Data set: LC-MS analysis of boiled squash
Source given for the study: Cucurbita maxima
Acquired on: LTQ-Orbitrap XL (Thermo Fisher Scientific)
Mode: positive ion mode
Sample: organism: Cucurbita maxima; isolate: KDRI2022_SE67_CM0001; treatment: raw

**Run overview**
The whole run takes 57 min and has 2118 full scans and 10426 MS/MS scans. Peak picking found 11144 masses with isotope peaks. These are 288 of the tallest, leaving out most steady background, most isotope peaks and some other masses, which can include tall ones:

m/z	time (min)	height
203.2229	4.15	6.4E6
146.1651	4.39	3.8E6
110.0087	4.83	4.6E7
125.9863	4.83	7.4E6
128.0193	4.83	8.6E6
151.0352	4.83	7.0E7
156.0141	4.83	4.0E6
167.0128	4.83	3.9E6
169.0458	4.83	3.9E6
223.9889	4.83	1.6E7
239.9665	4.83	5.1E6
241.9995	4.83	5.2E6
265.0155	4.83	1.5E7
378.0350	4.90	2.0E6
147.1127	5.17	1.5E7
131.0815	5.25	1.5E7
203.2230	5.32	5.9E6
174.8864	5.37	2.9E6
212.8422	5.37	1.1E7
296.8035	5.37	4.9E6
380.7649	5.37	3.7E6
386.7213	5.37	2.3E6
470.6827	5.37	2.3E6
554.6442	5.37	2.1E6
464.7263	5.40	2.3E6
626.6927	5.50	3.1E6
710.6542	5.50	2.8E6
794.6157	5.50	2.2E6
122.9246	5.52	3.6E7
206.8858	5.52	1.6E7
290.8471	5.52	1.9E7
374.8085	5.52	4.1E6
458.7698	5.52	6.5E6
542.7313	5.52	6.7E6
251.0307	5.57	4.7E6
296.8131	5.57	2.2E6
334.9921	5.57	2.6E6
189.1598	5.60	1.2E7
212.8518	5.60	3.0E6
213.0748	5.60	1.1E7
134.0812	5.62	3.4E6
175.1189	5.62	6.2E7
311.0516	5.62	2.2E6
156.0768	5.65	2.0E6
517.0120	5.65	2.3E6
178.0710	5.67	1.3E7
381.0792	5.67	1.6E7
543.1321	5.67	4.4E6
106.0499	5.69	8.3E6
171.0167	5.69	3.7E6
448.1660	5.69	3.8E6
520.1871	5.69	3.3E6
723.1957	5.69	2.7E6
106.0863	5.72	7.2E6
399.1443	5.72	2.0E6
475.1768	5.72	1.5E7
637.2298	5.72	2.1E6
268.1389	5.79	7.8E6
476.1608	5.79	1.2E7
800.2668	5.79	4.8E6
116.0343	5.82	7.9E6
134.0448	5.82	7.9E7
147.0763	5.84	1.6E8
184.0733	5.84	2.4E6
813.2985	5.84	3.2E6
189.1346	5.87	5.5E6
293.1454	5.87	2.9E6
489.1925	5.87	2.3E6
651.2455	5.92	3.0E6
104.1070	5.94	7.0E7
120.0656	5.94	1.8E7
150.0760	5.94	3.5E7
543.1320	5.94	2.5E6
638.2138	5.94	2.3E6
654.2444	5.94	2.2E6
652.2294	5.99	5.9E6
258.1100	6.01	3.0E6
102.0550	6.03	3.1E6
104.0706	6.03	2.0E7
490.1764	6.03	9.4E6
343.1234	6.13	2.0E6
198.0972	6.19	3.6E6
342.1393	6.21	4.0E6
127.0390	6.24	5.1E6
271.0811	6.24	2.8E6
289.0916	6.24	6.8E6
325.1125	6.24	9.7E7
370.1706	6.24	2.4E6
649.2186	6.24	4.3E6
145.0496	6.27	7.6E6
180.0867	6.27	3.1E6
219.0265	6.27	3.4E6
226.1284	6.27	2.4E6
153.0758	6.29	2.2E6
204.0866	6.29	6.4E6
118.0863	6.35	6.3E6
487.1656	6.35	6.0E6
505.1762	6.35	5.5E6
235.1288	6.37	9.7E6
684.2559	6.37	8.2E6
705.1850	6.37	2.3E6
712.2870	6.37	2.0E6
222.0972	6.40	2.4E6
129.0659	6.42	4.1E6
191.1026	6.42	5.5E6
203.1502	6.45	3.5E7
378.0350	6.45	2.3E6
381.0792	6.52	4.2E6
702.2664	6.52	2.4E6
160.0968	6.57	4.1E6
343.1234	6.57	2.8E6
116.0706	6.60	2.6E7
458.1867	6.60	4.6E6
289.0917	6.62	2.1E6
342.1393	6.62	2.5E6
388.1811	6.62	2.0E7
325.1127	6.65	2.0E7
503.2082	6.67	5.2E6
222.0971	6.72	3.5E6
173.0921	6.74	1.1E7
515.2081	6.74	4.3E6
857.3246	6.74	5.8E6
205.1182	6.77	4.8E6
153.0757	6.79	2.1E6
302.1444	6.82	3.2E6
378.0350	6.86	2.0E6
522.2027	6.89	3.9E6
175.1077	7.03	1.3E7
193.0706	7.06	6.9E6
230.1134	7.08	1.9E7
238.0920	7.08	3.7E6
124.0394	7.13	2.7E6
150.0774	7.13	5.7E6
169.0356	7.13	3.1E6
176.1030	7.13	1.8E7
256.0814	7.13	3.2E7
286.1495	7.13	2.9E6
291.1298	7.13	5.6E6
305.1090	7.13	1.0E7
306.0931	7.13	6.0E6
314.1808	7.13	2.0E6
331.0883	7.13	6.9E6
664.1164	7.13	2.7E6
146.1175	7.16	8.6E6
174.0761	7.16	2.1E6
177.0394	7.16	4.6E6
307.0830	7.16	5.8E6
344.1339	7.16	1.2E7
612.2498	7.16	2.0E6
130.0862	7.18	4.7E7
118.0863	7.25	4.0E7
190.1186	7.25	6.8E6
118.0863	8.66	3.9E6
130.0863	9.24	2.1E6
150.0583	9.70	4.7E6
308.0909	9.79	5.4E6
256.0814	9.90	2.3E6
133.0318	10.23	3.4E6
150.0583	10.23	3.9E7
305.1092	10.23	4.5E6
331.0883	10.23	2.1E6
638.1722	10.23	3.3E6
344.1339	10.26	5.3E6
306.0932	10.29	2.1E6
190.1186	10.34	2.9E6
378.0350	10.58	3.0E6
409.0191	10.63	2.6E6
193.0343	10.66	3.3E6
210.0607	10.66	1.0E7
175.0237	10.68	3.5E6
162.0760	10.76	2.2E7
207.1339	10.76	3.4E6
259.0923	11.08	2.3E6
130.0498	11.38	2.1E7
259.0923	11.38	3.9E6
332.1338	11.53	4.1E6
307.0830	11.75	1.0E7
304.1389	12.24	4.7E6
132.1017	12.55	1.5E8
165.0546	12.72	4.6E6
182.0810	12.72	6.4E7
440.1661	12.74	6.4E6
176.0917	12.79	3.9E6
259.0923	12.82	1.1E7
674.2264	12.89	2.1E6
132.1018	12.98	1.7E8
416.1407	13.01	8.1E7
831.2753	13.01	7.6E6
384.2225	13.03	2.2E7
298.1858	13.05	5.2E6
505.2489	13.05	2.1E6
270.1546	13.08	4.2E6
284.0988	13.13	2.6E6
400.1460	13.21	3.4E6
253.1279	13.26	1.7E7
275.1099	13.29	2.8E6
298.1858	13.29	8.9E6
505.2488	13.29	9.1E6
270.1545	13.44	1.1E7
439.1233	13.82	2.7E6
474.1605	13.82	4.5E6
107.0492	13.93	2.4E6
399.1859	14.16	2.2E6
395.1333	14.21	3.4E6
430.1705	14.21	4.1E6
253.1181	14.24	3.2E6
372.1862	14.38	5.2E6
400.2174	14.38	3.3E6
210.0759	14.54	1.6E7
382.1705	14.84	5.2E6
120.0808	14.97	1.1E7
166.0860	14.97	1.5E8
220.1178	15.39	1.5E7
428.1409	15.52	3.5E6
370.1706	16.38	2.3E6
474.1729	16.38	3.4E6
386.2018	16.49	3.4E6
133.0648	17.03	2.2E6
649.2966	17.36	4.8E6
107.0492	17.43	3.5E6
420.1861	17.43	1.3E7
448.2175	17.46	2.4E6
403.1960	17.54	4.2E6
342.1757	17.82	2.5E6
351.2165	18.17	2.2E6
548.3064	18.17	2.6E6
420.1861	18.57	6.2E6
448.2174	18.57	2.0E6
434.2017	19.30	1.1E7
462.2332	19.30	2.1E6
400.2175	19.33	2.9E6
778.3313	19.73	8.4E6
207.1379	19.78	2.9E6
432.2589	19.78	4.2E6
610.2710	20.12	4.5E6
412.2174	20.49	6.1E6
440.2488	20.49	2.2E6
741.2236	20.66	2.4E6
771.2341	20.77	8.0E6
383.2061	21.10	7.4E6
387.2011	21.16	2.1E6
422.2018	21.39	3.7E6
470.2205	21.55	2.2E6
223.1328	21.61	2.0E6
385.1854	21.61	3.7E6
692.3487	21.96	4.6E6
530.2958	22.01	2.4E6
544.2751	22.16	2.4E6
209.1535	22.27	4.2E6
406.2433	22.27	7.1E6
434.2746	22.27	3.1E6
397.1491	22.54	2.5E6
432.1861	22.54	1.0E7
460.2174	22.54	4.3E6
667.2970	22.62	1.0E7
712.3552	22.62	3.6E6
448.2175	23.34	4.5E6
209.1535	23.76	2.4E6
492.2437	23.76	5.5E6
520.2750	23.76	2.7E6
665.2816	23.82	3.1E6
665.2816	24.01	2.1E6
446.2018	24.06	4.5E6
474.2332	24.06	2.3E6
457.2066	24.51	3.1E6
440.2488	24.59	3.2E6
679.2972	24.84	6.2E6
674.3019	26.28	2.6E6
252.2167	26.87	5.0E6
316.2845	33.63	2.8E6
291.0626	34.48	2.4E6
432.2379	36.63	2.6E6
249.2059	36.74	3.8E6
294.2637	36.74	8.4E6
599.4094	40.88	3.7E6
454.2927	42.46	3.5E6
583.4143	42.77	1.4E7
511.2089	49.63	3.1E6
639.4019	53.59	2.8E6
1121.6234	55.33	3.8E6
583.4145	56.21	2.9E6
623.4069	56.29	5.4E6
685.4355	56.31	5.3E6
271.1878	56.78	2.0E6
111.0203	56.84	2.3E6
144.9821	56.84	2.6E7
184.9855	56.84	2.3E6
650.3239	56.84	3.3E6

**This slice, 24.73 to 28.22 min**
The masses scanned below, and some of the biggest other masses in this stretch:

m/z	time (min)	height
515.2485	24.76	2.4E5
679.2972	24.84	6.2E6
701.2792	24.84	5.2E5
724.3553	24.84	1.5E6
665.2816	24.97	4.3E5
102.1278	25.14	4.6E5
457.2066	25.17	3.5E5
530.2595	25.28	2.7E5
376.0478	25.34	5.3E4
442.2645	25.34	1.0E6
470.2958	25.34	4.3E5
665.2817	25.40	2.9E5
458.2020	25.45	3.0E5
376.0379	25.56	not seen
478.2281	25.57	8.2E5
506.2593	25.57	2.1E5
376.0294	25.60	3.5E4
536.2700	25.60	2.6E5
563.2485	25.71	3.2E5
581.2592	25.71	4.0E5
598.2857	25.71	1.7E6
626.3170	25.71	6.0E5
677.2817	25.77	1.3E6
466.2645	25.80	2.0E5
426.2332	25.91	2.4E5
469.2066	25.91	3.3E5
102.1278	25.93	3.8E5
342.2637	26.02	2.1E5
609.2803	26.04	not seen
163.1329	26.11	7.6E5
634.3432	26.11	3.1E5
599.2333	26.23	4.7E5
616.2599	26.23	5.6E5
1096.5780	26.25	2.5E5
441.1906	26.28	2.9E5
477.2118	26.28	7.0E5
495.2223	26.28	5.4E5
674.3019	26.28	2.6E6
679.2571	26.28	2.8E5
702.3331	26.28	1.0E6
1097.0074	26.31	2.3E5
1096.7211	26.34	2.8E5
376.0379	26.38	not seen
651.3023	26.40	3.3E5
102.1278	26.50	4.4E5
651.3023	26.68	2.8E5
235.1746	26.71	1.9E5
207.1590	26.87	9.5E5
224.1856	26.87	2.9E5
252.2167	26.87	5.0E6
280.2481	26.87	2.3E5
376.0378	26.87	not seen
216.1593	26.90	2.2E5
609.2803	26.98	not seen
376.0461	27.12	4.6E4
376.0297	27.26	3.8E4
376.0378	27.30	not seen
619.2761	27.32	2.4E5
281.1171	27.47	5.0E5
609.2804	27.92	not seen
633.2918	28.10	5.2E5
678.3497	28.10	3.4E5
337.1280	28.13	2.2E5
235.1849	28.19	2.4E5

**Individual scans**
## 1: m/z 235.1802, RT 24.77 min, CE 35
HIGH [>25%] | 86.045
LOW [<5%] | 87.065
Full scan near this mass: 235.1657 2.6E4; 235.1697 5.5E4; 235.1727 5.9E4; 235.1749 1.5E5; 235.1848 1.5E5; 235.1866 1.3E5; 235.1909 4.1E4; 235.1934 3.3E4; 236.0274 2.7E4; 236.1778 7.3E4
Tentative composition C14H23N2O+. Some main peaks are unassigned, so the spectrum may be mixed.

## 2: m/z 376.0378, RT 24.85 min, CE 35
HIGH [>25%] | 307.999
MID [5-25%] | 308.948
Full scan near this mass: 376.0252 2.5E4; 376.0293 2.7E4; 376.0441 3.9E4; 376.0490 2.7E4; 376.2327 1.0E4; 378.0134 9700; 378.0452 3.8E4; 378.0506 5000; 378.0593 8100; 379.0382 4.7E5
Tentatively Prochloraz, CCCN(CCOc1c(Cl)cc(Cl)cc1Cl)C(=O)n1ccnc1 (C15H16Cl3N3O2, [M+H]+). A better scan would help confirm this.
Ranked candidates for C15H16Cl3N3O2 [M+H]+: Prochloraz, CCCN(CCOc1c(Cl)cc(Cl)cc1Cl)C(=O)n1ccnc1, p=67%; none of these, p=33%
Annotated peaks: 307.999 C12H13Cl3NO2+ (loss of C3H4N2)

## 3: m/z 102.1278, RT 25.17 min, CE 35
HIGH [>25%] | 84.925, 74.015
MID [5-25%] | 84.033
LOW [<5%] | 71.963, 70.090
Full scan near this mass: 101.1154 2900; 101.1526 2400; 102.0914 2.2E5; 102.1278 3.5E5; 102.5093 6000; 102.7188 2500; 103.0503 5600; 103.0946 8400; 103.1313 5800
Tentative composition C6H16N+. A better scan would help confirm this. Some main peaks are unassigned, so the spectrum may be mixed.

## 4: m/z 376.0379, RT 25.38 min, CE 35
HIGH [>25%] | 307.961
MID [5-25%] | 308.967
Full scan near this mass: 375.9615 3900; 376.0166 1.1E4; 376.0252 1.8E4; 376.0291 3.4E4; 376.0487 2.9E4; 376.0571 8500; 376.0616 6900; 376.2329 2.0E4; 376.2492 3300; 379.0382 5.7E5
Ion formula C15H17Cl3N3O2+; adduct and structure open. A better scan would help confirm this. Some main peaks are unassigned, so the spectrum may be mixed.

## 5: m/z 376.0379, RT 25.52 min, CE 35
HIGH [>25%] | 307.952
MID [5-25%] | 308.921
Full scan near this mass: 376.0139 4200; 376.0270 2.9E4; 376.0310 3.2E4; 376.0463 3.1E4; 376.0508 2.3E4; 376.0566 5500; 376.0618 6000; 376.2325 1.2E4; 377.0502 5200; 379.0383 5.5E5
Ion formula C15H17Cl3N3O2+; adduct and structure open. A better scan would help confirm this. Some main peaks are unassigned, so the spectrum may be mixed.

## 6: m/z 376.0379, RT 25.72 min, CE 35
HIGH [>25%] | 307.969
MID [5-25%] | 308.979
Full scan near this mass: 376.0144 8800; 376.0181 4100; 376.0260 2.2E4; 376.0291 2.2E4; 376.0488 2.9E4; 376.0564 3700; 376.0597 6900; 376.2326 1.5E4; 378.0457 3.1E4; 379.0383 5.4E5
Likely Prochloraz, CCCN(CCOc1c(Cl)cc(Cl)cc1Cl)C(=O)n1ccnc1 (C15H16Cl3N3O2, [M+H]+). A better scan would help confirm this.
Ranked candidates for C15H16Cl3N3O2 [M+H]+: Prochloraz, CCCN(CCOc1c(Cl)cc(Cl)cc1Cl)C(=O)n1ccnc1, p=81%; none of these, p=19%

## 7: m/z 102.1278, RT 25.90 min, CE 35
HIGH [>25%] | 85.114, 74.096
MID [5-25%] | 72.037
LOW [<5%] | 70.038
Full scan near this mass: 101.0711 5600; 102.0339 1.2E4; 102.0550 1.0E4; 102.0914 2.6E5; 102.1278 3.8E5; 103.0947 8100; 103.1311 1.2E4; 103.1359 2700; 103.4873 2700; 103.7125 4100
Ion formula C6H16N+; adduct and structure open. Likely class: Organonitrogen compounds.
Ranked candidates for C6H15N [M+H]+: Triethylamine, CCN(CC)CC, p=46%; hexylamine, CCCCCCN, p=11%; none of these, p=43%
Annotated peaks: 74.096 C4H12N+ (loss of C2H4)

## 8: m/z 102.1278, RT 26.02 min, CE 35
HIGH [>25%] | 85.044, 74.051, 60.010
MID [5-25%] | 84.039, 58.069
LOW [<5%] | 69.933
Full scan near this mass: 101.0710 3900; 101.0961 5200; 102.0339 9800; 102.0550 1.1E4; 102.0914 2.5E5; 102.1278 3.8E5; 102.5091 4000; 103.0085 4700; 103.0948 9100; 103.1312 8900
Tentative composition C6H16N+. Some main peaks are unassigned, so the spectrum may be mixed.

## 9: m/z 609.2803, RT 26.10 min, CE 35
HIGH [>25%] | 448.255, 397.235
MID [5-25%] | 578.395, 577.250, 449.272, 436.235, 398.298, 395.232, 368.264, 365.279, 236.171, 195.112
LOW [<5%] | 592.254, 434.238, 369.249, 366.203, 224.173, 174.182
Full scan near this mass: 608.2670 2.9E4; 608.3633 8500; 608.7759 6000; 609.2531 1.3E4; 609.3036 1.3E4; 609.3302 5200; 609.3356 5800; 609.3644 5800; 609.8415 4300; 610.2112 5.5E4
Tentatively Reserpine, COC(=O)C1C2CC3c4[nH]c5cc(OC)ccc5c4CCN3CC2CC(OC(=O)c2cc(OC)c(OC)c(OC)c2)C1OC (C33H40N2O9, [M+H]+). A better scan would help confirm this.
Ranked candidates for C33H40N2O9 [M+H]+: Reserpine, COC(=O)C1C2CC3c4[nH]c5cc(OC)ccc5c4CCN3CC2CC(OC(=O)c2cc(OC)c(OC)c(OC)c2)C1OC, p=51%; Methoserpidine, COC(=O)C1C2CC3c4[nH]c5ccc(OC)cc5c4CCN3CC2CC(OC(=O)c2cc(OC)c(OC)c(OC)c2)C1OC, p=16%; COC(=O)C1C(OC)C(OC(=O)c2cc(OC)c(OC)c(OC)c2)CC2CCN3CCc4c([nH]c5cc(OC)ccc45)C3C21, p=5%; COc1ccc2[nH]c3c(c2c1)CCN1CC2CC(OC(=O)c4cc(OC)c(OC)c(OC)c4)C(OC)C(OC(C)=O)C2CC31, p=4%; none of these, p=24%
Annotated peaks: 195.112 C10H15N2O2+; 395.232 C24H31N2O3+; 436.235 C23H34NO7+; 577.250 C32H37N2O8+ (loss of CH4O)

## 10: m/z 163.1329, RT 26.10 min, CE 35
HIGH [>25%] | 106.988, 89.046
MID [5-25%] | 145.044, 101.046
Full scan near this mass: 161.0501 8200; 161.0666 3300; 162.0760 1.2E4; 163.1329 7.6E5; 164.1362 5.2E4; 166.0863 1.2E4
Tentative composition C8H19O3+. Some main peaks are unassigned, so the spectrum may be mixed.

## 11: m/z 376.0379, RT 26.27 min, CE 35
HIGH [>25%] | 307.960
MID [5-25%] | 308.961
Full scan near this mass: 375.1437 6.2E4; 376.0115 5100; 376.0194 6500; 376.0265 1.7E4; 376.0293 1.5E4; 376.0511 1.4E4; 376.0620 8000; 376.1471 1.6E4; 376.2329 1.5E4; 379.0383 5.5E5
Tentative composition C15H17Cl3N3O2+. Some main peaks are unassigned, so the spectrum may be mixed.

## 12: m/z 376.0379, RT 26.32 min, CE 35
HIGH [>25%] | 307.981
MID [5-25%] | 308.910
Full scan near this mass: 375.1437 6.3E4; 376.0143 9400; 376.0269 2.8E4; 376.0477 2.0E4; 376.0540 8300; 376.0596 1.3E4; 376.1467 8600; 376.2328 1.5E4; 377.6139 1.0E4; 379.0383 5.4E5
Tentative composition C15H17Cl3N3O2+. A better scan would help confirm this.

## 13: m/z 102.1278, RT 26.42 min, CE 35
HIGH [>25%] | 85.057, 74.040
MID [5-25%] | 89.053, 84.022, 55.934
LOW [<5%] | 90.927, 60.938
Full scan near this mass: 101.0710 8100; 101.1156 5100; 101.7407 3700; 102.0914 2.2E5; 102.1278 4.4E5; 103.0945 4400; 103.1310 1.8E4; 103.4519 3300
Tentative composition C6H16N+. Some main peaks are unassigned, so the spectrum may be mixed.

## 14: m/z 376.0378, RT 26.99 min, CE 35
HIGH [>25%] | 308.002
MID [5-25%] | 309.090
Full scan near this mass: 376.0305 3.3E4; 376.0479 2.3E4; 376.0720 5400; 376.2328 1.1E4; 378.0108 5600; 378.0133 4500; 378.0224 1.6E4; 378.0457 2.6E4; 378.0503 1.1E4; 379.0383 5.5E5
[M+H]+ of C15H16Cl3N3O2: Prochloraz, CCCN(CCOc1c(Cl)cc(Cl)cc1Cl)C(=O)n1ccnc1.
Ranked candidates for C15H16Cl3N3O2 [M+H]+: Prochloraz, CCCN(CCOc1c(Cl)cc(Cl)cc1Cl)C(=O)n1ccnc1, p=92%; none of these, p=8%
Annotated peaks: 308.002 C12H13Cl3NO2+ from *C(=O)N(CCC)CCOc1c(Cl)cc(Cl)cc1Cl

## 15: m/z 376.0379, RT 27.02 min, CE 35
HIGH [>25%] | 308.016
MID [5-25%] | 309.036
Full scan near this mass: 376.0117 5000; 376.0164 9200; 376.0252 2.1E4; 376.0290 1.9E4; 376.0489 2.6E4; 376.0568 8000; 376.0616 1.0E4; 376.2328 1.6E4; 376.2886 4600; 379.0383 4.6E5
Tentatively Prochloraz, CCCN(CCOc1c(Cl)cc(Cl)cc1Cl)C(=O)n1ccnc1 (C15H16Cl3N3O2, [M+H]+). Likely class: Phenol ethers. A better scan would help confirm this.
Ranked candidates for C15H16Cl3N3O2 [M+H]+: Prochloraz, CCCN(CCOc1c(Cl)cc(Cl)cc1Cl)C(=O)n1ccnc1, p=69%; none of these, p=31%

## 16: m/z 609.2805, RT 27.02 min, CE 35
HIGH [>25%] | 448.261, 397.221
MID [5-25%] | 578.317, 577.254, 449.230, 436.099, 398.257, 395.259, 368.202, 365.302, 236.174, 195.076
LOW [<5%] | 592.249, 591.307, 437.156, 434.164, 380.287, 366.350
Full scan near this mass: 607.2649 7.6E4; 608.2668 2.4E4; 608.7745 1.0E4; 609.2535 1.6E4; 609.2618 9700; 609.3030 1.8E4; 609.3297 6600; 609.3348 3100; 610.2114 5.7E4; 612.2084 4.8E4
Tentatively Reserpine, COC(=O)C1C2CC3c4[nH]c5cc(OC)ccc5c4CCN3CC2CC(OC(=O)c2cc(OC)c(OC)c(OC)c2)C1OC (C33H40N2O9, [M+H]+). A better scan would help confirm this.
Ranked candidates for C33H40N2O9 [M+H]+: Reserpine, COC(=O)C1C2CC3c4[nH]c5cc(OC)ccc5c4CCN3CC2CC(OC(=O)c2cc(OC)c(OC)c(OC)c2)C1OC, p=51%; Methoserpidine, COC(=O)C1C2CC3c4[nH]c5ccc(OC)cc5c4CCN3CC2CC(OC(=O)c2cc(OC)c(OC)c(OC)c2)C1OC, p=18%; COC(=O)C1=C(OC)C(OC(=O)c2cc(OC)c(OC)c(OC)c2)CC2CN3CCC4c5ccc(OC)cc5NC4C3CC12, p=3%; COC(=O)C1C2CC3C4N=c5cc(OC)ccc5=C4CCN3CC2CC(OC(=O)c2cc(OC)c(OC)c(OC)c2)C1OC, p=3%; none of these, p=25%
Annotated peaks: 195.076 C9H11N2O3+; 368.202 C26H26NO+; 395.259 C26H35O3+; 436.099 C23H18NO8+; 448.261 C32H34NO+; 577.254 C32H37N2O8+ (loss of CH4O)

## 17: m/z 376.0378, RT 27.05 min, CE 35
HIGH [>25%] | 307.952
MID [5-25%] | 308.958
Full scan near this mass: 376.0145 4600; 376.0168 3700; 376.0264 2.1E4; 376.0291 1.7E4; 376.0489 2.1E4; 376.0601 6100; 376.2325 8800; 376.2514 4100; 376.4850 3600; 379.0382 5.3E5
Ion formula C15H17Cl3N3O2+; adduct and structure open. A better scan would help confirm this. Some main peaks are unassigned, so the spectrum may be mixed.

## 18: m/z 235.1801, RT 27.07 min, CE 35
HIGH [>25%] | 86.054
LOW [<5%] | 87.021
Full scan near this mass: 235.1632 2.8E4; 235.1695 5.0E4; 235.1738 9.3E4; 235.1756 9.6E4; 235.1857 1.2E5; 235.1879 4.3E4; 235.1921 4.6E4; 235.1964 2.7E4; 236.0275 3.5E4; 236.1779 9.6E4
Tentative composition C14H23N2O+. Some main peaks are unassigned, so the spectrum may be mixed.

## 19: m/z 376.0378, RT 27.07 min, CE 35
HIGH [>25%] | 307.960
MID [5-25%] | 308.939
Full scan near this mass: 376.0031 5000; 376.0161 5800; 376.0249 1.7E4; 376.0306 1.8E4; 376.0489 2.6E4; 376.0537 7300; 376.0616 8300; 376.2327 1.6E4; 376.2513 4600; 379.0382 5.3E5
Ion formula C15H17Cl3N3O2+; adduct and structure open. A better scan would help confirm this. Some main peaks are unassigned, so the spectrum may be mixed.

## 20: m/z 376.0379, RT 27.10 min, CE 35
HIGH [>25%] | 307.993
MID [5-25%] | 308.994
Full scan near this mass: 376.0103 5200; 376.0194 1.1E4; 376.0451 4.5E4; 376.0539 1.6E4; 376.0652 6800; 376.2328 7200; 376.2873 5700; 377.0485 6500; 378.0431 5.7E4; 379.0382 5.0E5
Ion formula C15H17Cl3N3O2+; adduct and structure open. A better scan would help confirm this. Some main peaks are unassigned, so the spectrum may be mixed.

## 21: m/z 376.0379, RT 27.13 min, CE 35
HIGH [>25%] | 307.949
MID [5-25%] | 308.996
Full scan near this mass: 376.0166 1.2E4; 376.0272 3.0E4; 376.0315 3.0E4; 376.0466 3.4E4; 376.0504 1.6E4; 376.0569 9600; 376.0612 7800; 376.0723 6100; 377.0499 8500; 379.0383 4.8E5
Ion formula C15H17Cl3N3O2+; adduct and structure open. A better scan would help confirm this. Some main peaks are unassigned, so the spectrum may be mixed.

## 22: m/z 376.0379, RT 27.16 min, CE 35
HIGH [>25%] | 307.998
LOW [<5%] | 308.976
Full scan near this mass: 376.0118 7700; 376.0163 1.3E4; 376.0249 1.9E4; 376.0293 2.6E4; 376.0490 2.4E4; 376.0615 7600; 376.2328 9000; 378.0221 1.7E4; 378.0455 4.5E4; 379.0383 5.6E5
Prochloraz, CCCN(CCOc1c(Cl)cc(Cl)cc1Cl)C(=O)n1ccnc1 or a close isomer (C15H16Cl3N3O2, [M+H]+). Likely class: Phenol ethers.
Ranked candidates for C15H16Cl3N3O2 [M+H]+: Prochloraz, CCCN(CCOc1c(Cl)cc(Cl)cc1Cl)C(=O)n1ccnc1, p=37%; none of these, p=63%
Annotated peaks: 307.998 C12H13Cl3NO2+ (loss of C3H4N2); 308.976 C14H8Cl3N2+

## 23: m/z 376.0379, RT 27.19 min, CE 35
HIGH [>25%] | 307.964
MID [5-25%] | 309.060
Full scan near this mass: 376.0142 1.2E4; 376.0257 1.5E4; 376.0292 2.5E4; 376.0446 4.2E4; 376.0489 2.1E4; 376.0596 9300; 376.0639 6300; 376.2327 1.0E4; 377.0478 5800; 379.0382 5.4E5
Tentatively Prochloraz, CCCN(CCOc1c(Cl)cc(Cl)cc1Cl)C(=O)n1ccnc1 (C15H16Cl3N3O2, [M+H]+). Likely class: Phenol ethers. A better scan would help confirm this.
Ranked candidates for C15H16Cl3N3O2 [M+H]+: Prochloraz, CCCN(CCOc1c(Cl)cc(Cl)cc1Cl)C(=O)n1ccnc1, p=69%; none of these, p=31%

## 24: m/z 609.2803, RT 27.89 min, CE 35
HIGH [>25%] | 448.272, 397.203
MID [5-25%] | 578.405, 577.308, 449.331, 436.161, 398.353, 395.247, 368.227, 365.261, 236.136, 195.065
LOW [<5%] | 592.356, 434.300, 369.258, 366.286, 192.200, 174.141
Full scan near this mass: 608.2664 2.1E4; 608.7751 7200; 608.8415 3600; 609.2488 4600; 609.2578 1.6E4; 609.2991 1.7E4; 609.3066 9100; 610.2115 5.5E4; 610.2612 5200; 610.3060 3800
Tentatively Reserpine, COC(=O)C1C2CC3c4[nH]c5cc(OC)ccc5c4CCN3CC2CC(OC(=O)c2cc(OC)c(OC)c(OC)c2)C1OC (C33H40N2O9, [M+H]+). A better scan would help confirm this.
Ranked candidates for C33H40N2O9 [M+H]+: Reserpine, COC(=O)C1C2CC3c4[nH]c5cc(OC)ccc5c4CCN3CC2CC(OC(=O)c2cc(OC)c(OC)c(OC)c2)C1OC, p=66%; Methoserpidine, COC(=O)C1C2CC3c4[nH]c5ccc(OC)cc5c4CCN3CC2CC(OC(=O)c2cc(OC)c(OC)c(OC)c2)C1OC, p=13%; COC(=O)C1C(OC)C(OC(=O)c2cc(OC)c(OC)c(OC)c2)CC2CCN3CCc4c([nH]c5cc(OC)ccc45)C3C21, p=5%; COc1ccc2[nH]c3c(c2c1)CCN1CC2CC(OC(=O)c4cc(OC)c(OC)c(OC)c4)C(OC)C(OC(C)=O)C2CC31, p=3%; none of these, p=13%
Annotated peaks: 195.065 C10H11O4+; 395.247 C28H31N2+; 436.161 C21H26NO9+

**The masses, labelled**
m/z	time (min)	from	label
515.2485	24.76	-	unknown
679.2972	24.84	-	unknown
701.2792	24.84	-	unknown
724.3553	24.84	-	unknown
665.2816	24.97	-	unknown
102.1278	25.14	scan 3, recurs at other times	tentatively C6H16N+ (the spectrum may be mixed) (perhaps background, or a peak's tail)
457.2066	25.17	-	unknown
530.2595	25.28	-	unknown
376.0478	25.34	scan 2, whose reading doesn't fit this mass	unknown
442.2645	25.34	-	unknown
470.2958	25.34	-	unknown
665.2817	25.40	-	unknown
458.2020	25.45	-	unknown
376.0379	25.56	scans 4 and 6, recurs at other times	likely Prochloraz, C15H16Cl3N3O2 [M+H]+ (not in the survey scan, so doubtful) (perhaps background, or a peak's tail)
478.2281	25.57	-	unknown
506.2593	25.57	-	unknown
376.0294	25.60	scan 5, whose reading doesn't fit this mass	unknown
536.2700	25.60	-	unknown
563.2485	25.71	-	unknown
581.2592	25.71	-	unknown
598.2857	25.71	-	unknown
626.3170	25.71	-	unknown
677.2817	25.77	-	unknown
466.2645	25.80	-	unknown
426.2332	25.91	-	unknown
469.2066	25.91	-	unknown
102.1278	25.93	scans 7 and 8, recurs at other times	C6H16N+ (perhaps background, or a peak's tail)
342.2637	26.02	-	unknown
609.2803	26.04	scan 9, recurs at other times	tentatively Reserpine, C33H40N2O9 [M+H]+, often an added standard (not in the survey scan, so doubtful) (perhaps background, or a peak's tail)
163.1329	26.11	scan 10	tentatively C8H19O3+ (the spectrum may be mixed)
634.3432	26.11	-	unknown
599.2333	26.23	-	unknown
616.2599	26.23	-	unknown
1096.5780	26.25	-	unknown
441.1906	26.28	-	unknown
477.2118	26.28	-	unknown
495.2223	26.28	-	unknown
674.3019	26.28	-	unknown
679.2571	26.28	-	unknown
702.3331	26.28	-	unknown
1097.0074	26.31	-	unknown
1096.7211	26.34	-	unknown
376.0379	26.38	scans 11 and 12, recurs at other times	tentatively C15H17Cl3N3O2+ (the spectrum may be mixed) (not in the survey scan, so doubtful) (perhaps background, or a peak's tail)
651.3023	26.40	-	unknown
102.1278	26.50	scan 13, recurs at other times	tentatively C6H16N+ (the spectrum may be mixed) (perhaps background, or a peak's tail)
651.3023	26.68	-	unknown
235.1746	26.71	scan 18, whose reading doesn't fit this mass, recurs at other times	unknown (perhaps background, or a peak's tail)
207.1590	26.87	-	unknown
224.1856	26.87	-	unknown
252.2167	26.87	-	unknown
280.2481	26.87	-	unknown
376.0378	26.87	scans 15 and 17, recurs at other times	tentatively Prochloraz, C15H16Cl3N3O2 [M+H]+ (not in the survey scan, so doubtful) (perhaps background, or a peak's tail)
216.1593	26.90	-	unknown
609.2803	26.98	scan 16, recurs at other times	tentatively Reserpine, C33H40N2O9 [M+H]+, often an added standard (not in the survey scan, so doubtful) (perhaps background, or a peak's tail)
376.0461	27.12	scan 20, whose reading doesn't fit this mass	unknown
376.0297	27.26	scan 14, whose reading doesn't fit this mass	unknown
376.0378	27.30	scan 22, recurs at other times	Prochloraz or an isomer, C15H16Cl3N3O2 [M+H]+ (not in the survey scan, so doubtful) (perhaps background, or a peak's tail)
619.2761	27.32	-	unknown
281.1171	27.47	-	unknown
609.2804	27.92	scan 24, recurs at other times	tentatively Reserpine, C33H40N2O9 [M+H]+, often an added standard (not in the survey scan, so doubtful) (perhaps background, or a peak's tail)
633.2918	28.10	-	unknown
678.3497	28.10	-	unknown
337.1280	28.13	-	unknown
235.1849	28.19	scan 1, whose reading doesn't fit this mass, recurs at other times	unknown (perhaps background, or a peak's tail)